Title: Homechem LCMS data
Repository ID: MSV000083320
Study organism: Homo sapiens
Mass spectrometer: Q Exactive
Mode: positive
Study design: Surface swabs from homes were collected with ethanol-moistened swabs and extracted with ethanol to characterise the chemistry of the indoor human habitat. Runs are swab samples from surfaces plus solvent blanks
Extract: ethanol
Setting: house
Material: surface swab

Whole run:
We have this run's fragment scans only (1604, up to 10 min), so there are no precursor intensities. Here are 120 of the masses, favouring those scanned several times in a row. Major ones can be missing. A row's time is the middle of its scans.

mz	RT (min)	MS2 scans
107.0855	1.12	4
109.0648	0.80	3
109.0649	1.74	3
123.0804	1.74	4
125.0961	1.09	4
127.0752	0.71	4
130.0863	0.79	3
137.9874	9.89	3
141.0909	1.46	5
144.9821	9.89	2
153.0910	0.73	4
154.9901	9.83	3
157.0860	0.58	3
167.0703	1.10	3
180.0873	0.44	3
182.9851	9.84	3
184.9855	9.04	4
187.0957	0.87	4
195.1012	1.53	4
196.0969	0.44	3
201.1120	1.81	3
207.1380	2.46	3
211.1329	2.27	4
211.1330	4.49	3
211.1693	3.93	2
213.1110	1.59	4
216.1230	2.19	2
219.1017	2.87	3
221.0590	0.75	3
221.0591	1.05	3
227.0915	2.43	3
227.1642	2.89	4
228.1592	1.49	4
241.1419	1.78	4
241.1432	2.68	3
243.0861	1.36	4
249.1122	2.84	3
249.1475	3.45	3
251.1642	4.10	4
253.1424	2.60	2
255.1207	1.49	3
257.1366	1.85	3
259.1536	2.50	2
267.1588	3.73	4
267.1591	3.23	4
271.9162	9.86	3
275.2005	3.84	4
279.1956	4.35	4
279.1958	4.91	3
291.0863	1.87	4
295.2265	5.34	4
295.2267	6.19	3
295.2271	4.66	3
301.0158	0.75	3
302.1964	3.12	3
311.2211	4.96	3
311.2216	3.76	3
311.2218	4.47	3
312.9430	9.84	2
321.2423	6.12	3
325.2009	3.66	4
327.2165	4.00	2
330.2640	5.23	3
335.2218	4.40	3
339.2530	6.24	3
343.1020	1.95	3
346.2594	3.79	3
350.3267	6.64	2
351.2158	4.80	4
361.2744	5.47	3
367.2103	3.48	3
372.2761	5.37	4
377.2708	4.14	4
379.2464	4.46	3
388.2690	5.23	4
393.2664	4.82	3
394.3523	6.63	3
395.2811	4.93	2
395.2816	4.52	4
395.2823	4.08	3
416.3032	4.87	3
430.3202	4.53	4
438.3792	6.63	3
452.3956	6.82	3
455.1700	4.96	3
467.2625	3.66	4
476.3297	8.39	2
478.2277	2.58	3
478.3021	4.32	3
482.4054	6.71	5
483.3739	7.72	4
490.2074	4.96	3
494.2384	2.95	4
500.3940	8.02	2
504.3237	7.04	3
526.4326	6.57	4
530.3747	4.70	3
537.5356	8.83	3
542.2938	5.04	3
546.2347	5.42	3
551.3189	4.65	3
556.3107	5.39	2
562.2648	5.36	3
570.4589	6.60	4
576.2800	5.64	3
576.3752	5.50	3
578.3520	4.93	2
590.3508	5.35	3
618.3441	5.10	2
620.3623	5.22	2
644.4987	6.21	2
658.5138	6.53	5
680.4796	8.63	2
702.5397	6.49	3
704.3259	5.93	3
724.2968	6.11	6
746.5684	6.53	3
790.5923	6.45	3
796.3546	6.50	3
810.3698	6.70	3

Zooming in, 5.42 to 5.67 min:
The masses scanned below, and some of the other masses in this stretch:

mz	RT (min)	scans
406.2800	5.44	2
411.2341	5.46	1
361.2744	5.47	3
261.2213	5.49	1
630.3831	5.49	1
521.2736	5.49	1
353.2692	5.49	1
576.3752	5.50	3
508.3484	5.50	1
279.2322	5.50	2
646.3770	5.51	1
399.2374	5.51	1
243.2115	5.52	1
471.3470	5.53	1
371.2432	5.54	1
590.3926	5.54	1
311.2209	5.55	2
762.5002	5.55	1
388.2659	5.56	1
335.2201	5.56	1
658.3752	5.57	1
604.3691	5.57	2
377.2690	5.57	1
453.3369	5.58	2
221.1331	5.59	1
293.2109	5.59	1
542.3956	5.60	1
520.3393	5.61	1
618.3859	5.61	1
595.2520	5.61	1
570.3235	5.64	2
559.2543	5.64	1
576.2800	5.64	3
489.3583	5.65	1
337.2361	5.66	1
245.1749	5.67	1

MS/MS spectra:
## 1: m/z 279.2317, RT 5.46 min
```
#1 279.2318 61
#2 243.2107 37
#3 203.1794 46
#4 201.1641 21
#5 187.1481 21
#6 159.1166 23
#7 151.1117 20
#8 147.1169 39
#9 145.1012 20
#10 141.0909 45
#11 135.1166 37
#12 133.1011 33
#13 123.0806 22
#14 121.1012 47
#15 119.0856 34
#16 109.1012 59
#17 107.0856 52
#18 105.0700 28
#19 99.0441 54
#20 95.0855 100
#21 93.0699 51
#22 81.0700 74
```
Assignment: Probably FA 18:3, C18H30O2, as [M+H]+.
Assigned peaks:
81.0700 C6H9+
93.0699 C7H9+
95.0855 C7H11+
99.0441 C5H7O2+
105.0700 C8H9+
107.0856 C8H11+
109.1012 C8H13+
119.0856 C9H11+
135.1166 C10H15+
141.0909 C8H13O2+
145.1012 C11H13+
147.1169 C11H15+
151.1117 C10H15O+
201.1641 C15H21+
203.1794 C15H23+ (C3H8O2 lost)
243.2107 C18H27+ (2 H2O lost)
279.2318 C18H31O2+ (precursor)

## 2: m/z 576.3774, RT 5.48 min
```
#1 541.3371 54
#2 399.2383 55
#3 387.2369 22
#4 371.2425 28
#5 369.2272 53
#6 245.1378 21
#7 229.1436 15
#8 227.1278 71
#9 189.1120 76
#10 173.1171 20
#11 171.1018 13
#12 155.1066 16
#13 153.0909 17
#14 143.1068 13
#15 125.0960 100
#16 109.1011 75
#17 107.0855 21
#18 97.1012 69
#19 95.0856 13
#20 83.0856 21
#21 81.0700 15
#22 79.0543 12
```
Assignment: Best ion formula, uncertain: C29H54NO10+.
Assigned peaks:
79.0543 C6H7+
81.0700 C6H9+
83.0856 C6H11+
95.0856 C7H11+
97.1012 C7H13+
107.0855 C8H11+
109.1011 C8H13+
143.1068 C8H15O2+
153.0909 C9H13O2+
155.1066 C9H15O2+
171.1018 C9H15O3+
173.1171 C9H17O3+
189.1120 C9H17O4+
227.1278 C12H19O4+
229.1436 C12H21O4+
245.1378 C12H21O5+
369.2272 C20H33O6+
371.2425 C20H35O6+
387.2369 C20H35O7+
399.2383 C21H35O7+
541.3371 C29H49O9+ (H2O + NH3 lost)

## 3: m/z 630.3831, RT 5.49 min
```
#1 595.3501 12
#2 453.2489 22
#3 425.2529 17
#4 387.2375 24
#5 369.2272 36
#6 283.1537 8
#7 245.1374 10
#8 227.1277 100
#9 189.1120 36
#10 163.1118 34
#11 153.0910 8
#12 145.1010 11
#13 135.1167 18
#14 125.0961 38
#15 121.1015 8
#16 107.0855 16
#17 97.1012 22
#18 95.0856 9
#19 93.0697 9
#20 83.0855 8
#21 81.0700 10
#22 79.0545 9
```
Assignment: Likely formula C32H52O11 ([M+NH4]+, ion C32H56NO11+).
Assigned peaks:
79.0545 C6H7+
81.0700 C6H9+
83.0855 C6H11+
93.0697 C7H9+
95.0856 C7H11+
97.1012 C7H13+
107.0855 C8H11+
135.1167 C10H15+
145.1010 C11H13+
153.0910 C9H13O2+
163.1118 C11H15O+
189.1120 C9H17O4+
227.1277 C12H19O4+
245.1374 C12H21O5+
283.1537 C15H23O5+
369.2272 C20H33O6+
387.2375 C20H35O7+
425.2529 C23H37O7+
453.2489 C24H37O8+
595.3501 C32H51O10+ (H2O + NH3 lost)

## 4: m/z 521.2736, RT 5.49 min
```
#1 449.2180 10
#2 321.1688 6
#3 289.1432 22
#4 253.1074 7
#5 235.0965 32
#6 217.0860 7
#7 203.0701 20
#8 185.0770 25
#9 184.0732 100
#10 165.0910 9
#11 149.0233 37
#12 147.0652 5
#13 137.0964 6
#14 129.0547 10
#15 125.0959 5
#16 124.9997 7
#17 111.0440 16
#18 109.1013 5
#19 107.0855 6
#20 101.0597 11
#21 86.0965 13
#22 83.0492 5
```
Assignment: Fragments with one fitting formula: 147.0652 C6H11O4+, 137.0964 C9H13O+, 129.0547 C6H9O3+, 111.0440 C6H7O2+, 109.1013 C8H13+, 107.0855 C8H11+, 101.0597 C5H9O2+, 86.0965 C5H12N+. No confident formula. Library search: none.

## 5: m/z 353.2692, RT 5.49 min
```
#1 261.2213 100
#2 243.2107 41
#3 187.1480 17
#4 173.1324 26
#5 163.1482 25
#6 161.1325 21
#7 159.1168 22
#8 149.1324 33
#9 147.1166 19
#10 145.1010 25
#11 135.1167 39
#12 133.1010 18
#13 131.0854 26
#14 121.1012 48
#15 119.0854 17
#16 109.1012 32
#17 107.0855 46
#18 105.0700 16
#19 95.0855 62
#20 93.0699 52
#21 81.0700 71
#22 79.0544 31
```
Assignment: A weak lead: MG 18:3, C21H36O4, [M+H]+.
Assigned peaks:
79.0544 C6H7+
81.0700 C6H9+
93.0699 C7H9+
95.0855 C7H11+
105.0700 C8H9+
107.0855 C8H11+
109.1012 C8H13+
119.0854 C9H11+
131.0854 C10H11+
135.1167 C10H15+
145.1010 C11H13+
147.1166 C11H15+
149.1324 C11H17+
159.1168 C12H15+
161.1325 C12H17+
163.1482 C12H19+
173.1324 C13H17+
187.1480 C14H19+
243.2107 C18H27+
261.2213 C18H29O+ (C3H8O3 lost)

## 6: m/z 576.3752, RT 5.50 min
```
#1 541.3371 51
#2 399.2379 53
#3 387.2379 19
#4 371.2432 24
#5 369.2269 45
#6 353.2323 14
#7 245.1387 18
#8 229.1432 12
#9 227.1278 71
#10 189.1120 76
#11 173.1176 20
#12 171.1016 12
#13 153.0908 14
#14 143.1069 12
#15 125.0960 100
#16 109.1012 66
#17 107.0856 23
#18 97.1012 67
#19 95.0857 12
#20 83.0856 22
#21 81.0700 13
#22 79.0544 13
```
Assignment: Best ion formula, uncertain: C29H54NO10+.
Assigned peaks:
79.0544 C6H7+
81.0700 C6H9+
83.0856 C6H11+
95.0857 C7H11+
97.1012 C7H13+
107.0856 C8H11+
109.1012 C8H13+
143.1069 C8H15O2+
153.0908 C9H13O2+
171.1016 C9H15O3+
173.1176 C9H17O3+
189.1120 C9H17O4+
227.1278 C12H19O4+
229.1432 C12H21O4+
245.1387 C12H21O5+
353.2323 C20H33O5+
369.2269 C20H33O6+
371.2432 C20H35O6+
387.2379 C20H35O7+
399.2379 C21H35O7+
541.3371 C29H49O9+ (H2O + NH3 lost)

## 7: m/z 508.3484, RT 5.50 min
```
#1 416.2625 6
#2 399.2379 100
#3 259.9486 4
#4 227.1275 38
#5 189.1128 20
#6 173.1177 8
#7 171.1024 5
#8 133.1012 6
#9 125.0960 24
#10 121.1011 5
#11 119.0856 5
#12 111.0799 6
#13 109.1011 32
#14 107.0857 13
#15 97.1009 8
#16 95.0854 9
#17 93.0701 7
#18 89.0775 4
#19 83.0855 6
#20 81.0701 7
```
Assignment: Best ion formula, uncertain: C25H50NO9+.
Assigned peaks:
81.0701 C6H9+
83.0855 C6H11+
93.0701 C7H9+
95.0854 C7H11+
97.1009 C7H13+
107.0857 C8H11+
109.1011 C8H13+
111.0799 C7H11O+
119.0856 C9H11+
171.1024 C9H15O3+
173.1177 C9H17O3+
189.1128 C9H17O4+
227.1275 C12H19O4+

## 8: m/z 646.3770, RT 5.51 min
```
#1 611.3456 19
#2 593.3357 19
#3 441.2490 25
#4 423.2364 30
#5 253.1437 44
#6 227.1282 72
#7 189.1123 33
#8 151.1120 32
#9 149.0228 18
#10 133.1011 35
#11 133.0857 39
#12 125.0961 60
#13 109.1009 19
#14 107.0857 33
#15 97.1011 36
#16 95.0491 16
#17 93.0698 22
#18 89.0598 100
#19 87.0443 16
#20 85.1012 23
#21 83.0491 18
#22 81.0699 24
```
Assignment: Fragments with one fitting formula: 151.1120 C10H15O+, 109.1009 C8H13+, 107.0857 C8H11+, 97.1011 C7H13+, 95.0491 C6H7O+, 93.0698 C7H9+, 89.0598 C4H9O2+, 87.0443 C4H7O2+, 85.1012 C6H13+, 83.0491 C5H7O+, 81.0699 C6H9+. Commonly read as 89.0598 (polyethylene glycol unit), though other structures fit. Ranked ion formulas (unconfirmed): C32H56NO12+, score 0.10. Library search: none.

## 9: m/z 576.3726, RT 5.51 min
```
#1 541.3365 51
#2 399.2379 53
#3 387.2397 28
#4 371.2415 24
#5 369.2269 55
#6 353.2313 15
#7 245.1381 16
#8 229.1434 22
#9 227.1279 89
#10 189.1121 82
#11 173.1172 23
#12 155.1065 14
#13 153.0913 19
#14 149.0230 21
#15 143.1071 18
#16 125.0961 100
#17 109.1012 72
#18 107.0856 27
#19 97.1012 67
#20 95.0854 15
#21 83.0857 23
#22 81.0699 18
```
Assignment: Best ion formula, uncertain: C29H54NO10+.
Assigned peaks:
81.0699 C6H9+
83.0857 C6H11+
95.0854 C7H11+
97.1012 C7H13+
107.0856 C8H11+
109.1012 C8H13+
143.1071 C8H15O2+
149.0230 C8H5O3+
153.0913 C9H13O2+
155.1065 C9H15O2+
173.1172 C9H17O3+
189.1121 C9H17O4+
227.1279 C12H19O4+
229.1434 C12H21O4+
245.1381 C12H21O5+
353.2313 C20H33O5+
369.2269 C20H33O6+
371.2415 C20H35O6+
399.2379 C21H35O7+
541.3365 C29H49O9+ (H2O + NH3 lost)

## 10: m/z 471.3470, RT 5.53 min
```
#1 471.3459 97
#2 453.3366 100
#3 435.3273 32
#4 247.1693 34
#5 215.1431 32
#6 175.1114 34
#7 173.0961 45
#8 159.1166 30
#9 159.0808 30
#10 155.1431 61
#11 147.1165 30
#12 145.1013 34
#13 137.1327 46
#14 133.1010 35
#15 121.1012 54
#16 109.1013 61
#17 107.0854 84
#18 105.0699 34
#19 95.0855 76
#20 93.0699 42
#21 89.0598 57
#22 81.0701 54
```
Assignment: Likely formula C30H46O4 ([M+H]+, ion C30H47O4+).
Ranked candidates for C30H46O4 [M+H]+:
CC(C)C(=O)CCC(C)C1CCC2(C)C3=C(C(=O)CC12C)C1(C)CCC(O)C(C)(C)C1CC3=O (0.11)
11-Keto-beta-boswellic acid, CC1CCC2(C)CCC3(C)C(=CC(=O)C4C5(C)CCC(O)C(C)(C(=O)O)C5CCC43C)C2C1C (0.04)
other (0.85)
Assigned peaks:
81.0701 C6H9+
93.0699 C7H9+
95.0855 C7H11+
105.0699 C8H9+
107.0854 C8H11+
109.1013 C8H13+
137.1327 C10H17+
145.1013 C11H13+
147.1165 C11H15+
155.1431 C10H19O+
159.0808 C11H11O+
159.1166 C12H15+
173.0961 C12H13O+
175.1114 C12H15O+
215.1431 C15H19O+
247.1693 C16H23O2+
435.3273 C30H43O2+ (2 H2O lost)
453.3366 C30H45O3+ (H2O lost)
471.3459 C30H47O4+ (precursor)

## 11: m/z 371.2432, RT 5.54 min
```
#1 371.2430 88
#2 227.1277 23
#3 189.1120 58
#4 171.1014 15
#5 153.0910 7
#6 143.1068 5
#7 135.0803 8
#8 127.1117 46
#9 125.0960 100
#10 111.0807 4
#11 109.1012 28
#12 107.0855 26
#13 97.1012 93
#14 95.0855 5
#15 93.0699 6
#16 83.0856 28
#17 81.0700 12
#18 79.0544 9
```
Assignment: Likely formula C20H34O6 ([M+H]+, ion C20H35O6+).
Assigned peaks:
79.0544 C6H7+
81.0700 C6H9+
83.0856 C6H11+
93.0699 C7H9+
95.0855 C7H11+
97.1012 C7H13+
107.0855 C8H11+
109.1012 C8H13+
111.0807 C7H11O+
127.1117 C8H15O+
143.1068 C8H15O2+
153.0910 C9H13O2+
171.1014 C9H15O3+
189.1120 C9H17O4+
227.1277 C12H19O4+
371.2430 C20H35O6+ (precursor)

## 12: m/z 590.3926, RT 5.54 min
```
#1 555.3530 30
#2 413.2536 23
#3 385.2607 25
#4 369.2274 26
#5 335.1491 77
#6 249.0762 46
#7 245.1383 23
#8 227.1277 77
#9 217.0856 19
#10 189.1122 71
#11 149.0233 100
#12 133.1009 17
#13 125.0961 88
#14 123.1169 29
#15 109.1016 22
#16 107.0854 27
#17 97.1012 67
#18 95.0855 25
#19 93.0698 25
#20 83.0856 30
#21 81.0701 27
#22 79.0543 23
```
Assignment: Fragments with one fitting formula: 123.1169 C9H15+, 109.1016 C8H13+, 107.0854 C8H11+, 97.1012 C7H13+, 95.0855 C7H11+, 93.0698 C7H9+, 83.0856 C6H11+, 81.0701 C6H9+, 79.0543 C6H7+. No confident formula. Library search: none.

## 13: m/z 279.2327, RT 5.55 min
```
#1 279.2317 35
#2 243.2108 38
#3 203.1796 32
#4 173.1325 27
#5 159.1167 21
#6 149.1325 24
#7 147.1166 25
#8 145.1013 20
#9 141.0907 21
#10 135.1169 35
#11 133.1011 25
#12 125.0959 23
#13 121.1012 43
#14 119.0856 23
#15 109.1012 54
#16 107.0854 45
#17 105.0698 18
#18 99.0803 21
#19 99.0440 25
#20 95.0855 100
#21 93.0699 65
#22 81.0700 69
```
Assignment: Composition C18H31O2+; not identified further.
Assigned peaks:
81.0700 C6H9+
93.0699 C7H9+
95.0855 C7H11+
99.0440 C5H7O2+
99.0803 C6H11O+
105.0698 C8H9+
107.0854 C8H11+
109.1012 C8H13+
119.0856 C9H11+
135.1169 C10H15+
141.0907 C8H13O2+
145.1013 C11H13+
147.1166 C11H15+
149.1325 C11H17+
203.1796 C15H23+ (C3H8O2 lost)
243.2108 C18H27+ (2 H2O lost)
279.2317 C18H31O2+ (precursor)

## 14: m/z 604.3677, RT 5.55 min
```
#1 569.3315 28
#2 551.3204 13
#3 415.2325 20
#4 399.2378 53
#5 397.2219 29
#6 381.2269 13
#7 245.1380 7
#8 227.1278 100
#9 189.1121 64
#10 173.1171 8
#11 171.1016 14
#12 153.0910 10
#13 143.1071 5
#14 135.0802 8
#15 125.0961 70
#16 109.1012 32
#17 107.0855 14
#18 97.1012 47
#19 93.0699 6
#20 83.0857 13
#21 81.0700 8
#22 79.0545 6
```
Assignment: Best ion formula, uncertain: C30H54NO11+.
Assigned peaks:
79.0545 C6H7+
81.0700 C6H9+
83.0857 C6H11+
93.0699 C7H9+
97.1012 C7H13+
107.0855 C8H11+
109.1012 C8H13+
143.1071 C8H15O2+
153.0910 C9H13O2+
171.1016 C9H15O3+
173.1171 C9H17O3+
189.1121 C9H17O4+
227.1278 C12H19O4+
245.1380 C12H21O5+
381.2269 C21H33O6+
397.2219 C21H33O7+
399.2378 C21H35O7+
415.2325 C21H35O8+
551.3204 C30H47O9+ (2 H2O + NH3 lost)
569.3315 C30H49O10+ (H2O + NH3 lost)

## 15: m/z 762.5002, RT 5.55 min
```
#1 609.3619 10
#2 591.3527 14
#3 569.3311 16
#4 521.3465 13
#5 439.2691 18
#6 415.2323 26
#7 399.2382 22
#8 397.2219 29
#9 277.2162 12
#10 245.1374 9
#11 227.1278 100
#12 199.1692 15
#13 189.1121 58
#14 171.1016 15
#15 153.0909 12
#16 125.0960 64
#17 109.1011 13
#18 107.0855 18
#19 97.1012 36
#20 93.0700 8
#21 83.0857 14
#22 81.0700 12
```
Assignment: Likely formula C39H68O13 ([M+NH4]+, ion C39H72NO13+).
Assigned peaks:
81.0700 C6H9+
83.0857 C6H11+
93.0700 C7H9+
97.1012 C7H13+
107.0855 C8H11+
109.1011 C8H13+
153.0909 C9H13O2+
171.1016 C9H15O3+
189.1121 C9H17O4+
199.1692 C12H23O2+
227.1278 C12H19O4+
245.1374 C12H21O5+
277.2162 C18H29O2+
397.2219 C21H33O7+
399.2382 C21H35O7+
415.2323 C21H35O8+
439.2691 C24H39O7+

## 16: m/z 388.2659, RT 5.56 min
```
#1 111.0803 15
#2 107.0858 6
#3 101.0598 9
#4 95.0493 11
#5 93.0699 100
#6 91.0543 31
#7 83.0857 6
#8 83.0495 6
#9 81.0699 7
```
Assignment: Fragments with one fitting formula: 111.0803 C7H11O+, 107.0858 C8H11+, 101.0598 C5H9O2+, 95.0493 C6H7O+, 93.0699 C7H9+, 91.0543 C7H7+, 83.0857 C6H11+, 83.0495 C5H7O+, 81.0699 C6H9+. Commonly read as 91.0543 (benzyl or tropylium), though other structures fit. No confident formula. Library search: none.

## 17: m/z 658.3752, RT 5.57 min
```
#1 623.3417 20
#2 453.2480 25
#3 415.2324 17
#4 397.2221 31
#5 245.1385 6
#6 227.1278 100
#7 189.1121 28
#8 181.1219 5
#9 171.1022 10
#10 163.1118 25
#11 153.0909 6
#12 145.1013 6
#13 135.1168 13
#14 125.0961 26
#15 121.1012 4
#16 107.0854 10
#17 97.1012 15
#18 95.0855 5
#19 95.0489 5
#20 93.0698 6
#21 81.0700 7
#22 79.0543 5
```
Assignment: Fragments with one fitting formula: 171.1022 C9H15O3+, 163.1118 C11H15O+, 145.1013 C11H13+, 135.1168 C10H15+, 107.0854 C8H11+, 97.1012 C7H13+, 93.0698 C7H9+, 81.0700 C6H9+. No confident formula. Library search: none.

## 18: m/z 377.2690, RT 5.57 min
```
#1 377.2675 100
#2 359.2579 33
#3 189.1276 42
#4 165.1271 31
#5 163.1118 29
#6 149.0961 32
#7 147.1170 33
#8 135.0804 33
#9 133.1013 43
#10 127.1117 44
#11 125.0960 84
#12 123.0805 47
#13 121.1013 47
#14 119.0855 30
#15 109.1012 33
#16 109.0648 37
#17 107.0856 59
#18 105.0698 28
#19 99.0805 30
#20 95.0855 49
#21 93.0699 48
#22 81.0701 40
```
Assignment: Best ion formula, uncertain: C23H37O4+. A better scan would help confirm this.
Assigned peaks:
81.0701 C6H9+
93.0699 C7H9+
95.0855 C7H11+
99.0805 C6H11O+
105.0698 C8H9+
107.0856 C8H11+
109.0648 C7H9O+
109.1012 C8H13+
119.0855 C9H11+
127.1117 C8H15O+
147.1170 C11H15+
149.0961 C10H13O+
163.1118 C11H15O+
165.1271 C11H17O+
189.1276 C13H17O+
359.2579 C23H35O3+ (H2O lost)
377.2675 C23H37O4+ (precursor)

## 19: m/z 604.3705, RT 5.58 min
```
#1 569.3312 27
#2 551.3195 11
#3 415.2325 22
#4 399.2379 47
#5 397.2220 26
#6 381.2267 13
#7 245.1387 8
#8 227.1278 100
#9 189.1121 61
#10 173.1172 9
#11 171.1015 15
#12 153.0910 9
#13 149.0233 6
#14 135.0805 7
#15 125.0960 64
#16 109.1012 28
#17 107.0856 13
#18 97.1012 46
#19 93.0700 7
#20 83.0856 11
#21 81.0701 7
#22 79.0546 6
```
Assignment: Best ion formula, uncertain: C30H54NO11+.
Assigned peaks:
79.0546 C6H7+
81.0701 C6H9+
83.0856 C6H11+
93.0700 C7H9+
97.1012 C7H13+
107.0856 C8H11+
109.1012 C8H13+
149.0233 C8H5O3+
153.0910 C9H13O2+
171.1015 C9H15O3+
173.1172 C9H17O3+
189.1121 C9H17O4+
227.1278 C12H19O4+
245.1387 C12H21O5+
381.2267 C21H33O6+
397.2220 C21H33O7+
399.2379 C21H35O7+
415.2325 C21H35O8+
551.3195 C30H47O9+ (2 H2O + NH3 lost)
569.3312 C30H49O10+ (H2O + NH3 lost)

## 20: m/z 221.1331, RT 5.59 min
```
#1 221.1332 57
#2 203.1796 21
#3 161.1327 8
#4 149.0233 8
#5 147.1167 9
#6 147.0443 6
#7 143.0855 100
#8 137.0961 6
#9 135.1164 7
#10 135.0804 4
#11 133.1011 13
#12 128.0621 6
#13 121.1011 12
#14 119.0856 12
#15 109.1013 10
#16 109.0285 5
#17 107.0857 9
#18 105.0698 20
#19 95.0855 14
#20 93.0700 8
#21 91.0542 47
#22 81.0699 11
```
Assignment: Best ion formula, uncertain: C17H17+.
Assigned peaks:
81.0699 C6H9+
91.0542 C7H7+
93.0700 C7H9+
95.0855 C7H11+
105.0698 C8H9+
107.0857 C8H11+
119.0856 C9H11+
143.0855 C11H11+ (C6H6 lost)
221.1332 C17H17+ (precursor)

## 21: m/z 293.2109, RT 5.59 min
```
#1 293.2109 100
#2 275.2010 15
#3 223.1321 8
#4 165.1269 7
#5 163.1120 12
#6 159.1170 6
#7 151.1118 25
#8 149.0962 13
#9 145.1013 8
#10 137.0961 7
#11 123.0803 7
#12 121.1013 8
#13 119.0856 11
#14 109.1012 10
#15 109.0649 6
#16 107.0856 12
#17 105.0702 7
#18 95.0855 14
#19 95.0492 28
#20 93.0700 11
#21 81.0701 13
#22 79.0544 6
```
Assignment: Composition C18H29O3+; not identified further.
Assigned peaks:
79.0544 C6H7+
81.0701 C6H9+
93.0700 C7H9+
95.0492 C6H7O+
95.0855 C7H11+
105.0702 C8H9+
107.0856 C8H11+
109.0649 C7H9O+
109.1012 C8H13+
119.0856 C9H11+
137.0961 C9H13O+
145.1013 C11H13+
149.0962 C10H13O+
151.1118 C10H15O+
159.1170 C12H15+
163.1120 C11H15O+
165.1269 C11H17O+
223.1321 C13H19O3+ (C5H10 lost)
275.2010 C18H27O2+ (H2O lost)
293.2109 C18H29O3+ (precursor)

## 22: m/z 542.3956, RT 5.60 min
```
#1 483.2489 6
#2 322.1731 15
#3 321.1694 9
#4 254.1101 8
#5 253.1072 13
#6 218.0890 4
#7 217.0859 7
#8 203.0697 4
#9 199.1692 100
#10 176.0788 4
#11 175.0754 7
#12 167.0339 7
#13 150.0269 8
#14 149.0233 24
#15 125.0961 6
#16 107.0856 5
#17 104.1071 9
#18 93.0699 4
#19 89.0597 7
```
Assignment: Fragments with one fitting formula: 107.0856 C8H11+, 104.1071 C5H14NO+, 89.0597 C4H9O2+. Ranked ion formulas (unconfirmed): C32H52N3O4+, score 0.12. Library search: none.

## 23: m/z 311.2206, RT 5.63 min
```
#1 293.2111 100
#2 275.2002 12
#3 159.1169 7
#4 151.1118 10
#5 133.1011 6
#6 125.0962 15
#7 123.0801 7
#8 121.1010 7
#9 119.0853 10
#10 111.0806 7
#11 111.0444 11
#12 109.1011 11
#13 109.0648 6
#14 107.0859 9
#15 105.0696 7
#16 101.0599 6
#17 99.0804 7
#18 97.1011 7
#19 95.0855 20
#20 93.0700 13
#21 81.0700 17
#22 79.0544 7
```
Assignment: Composition C18H31O4+; not identified further.
Assigned peaks:
79.0544 C6H7+
81.0700 C6H9+
93.0700 C7H9+
95.0855 C7H11+
97.1011 C7H13+
99.0804 C6H11O+
101.0599 C5H9O2+
105.0696 C8H9+
107.0859 C8H11+
109.0648 C7H9O+
109.1011 C8H13+
111.0444 C6H7O2+
111.0806 C7H11O+
119.0853 C9H11+
151.1118 C10H15O+
159.1169 C12H15+
275.2002 C18H27O2+ (2 H2O lost)
293.2111 C18H29O3+ (H2O lost)

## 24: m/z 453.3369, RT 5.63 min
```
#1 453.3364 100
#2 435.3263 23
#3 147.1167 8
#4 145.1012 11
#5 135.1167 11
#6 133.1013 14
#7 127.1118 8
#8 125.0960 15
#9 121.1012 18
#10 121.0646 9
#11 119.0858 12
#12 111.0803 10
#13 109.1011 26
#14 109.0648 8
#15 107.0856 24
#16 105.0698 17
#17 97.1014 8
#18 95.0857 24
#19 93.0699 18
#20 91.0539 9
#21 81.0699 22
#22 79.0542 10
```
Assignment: Elutes with scan 10, and the two masses fit one molecule, C30H46O4, as [M+H]+ there and [M+H-H2O]+ here. So this ion is probably C30H45O3+.
Assigned peaks:
79.0542 C6H7+
81.0699 C6H9+
91.0539 C7H7+
93.0699 C7H9+
95.0857 C7H11+
97.1014 C7H13+
105.0698 C8H9+
107.0856 C8H11+
109.0648 C7H9O+
109.1011 C8H13+
111.0803 C7H11O+
119.0858 C9H11+
121.0646 C8H9O+
127.1118 C8H15O+
135.1167 C10H15+
145.1012 C11H13+
147.1167 C11H15+
435.3263 C30H43O2+ (H2O lost)
453.3364 C30H45O3+ (precursor)

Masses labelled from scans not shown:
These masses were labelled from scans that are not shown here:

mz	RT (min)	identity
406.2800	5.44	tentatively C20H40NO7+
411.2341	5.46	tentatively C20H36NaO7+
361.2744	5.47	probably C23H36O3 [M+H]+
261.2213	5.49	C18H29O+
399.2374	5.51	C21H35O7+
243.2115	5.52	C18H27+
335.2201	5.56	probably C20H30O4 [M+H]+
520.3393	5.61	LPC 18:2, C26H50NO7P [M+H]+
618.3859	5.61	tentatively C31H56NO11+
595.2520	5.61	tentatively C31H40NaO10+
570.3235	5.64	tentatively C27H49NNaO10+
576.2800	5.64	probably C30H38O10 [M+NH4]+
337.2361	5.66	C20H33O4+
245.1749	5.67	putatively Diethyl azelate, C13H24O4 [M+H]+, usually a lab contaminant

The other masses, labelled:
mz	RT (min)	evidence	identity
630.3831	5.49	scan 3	probably C32H52O11 [M+NH4]+
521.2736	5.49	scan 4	unknown
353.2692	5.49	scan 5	tentatively MG 18:3, C21H36O4 [M+H]+
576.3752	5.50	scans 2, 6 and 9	tentatively C29H54NO10+
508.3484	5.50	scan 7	tentatively C25H50NO9+
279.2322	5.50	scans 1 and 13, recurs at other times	likely FA 18:3, C18H30O2 [M+H]+ (perhaps background, or a peak's tail)
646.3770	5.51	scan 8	unknown
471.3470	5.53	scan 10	probably C30H46O4 [M+H]+
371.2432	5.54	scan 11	probably C20H34O6 [M+H]+
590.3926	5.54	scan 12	unknown
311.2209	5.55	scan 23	C18H31O4+
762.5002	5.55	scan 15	probably C39H68O13 [M+NH4]+
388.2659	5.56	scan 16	unknown
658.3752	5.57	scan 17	unknown
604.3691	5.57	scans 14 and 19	tentatively C30H54NO11+
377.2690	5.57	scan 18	tentatively C23H37O4+
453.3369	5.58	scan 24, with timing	probably [M+H-H2O]+ of the molecule that gives 471.3470 (C30H46O4)
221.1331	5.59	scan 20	tentatively C17H17+
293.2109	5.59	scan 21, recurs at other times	C18H29O3+ (perhaps background, or a peak's tail)
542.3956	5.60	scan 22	unknown
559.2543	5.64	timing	probably [M+H]+ of the molecule that gives 576.2800 (C30H38O10)
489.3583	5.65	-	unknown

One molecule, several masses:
- At 5.53 min, 2 masses probably come from one molecule, C30H46O4: 471.3470 [M+H]+ and 453.3369 [M+H-H2O]+.
- At 5.64 min, 2 masses probably come from one molecule, C30H38O10: 576.2800 [M+NH4]+ and 559.2543 [M+H]+.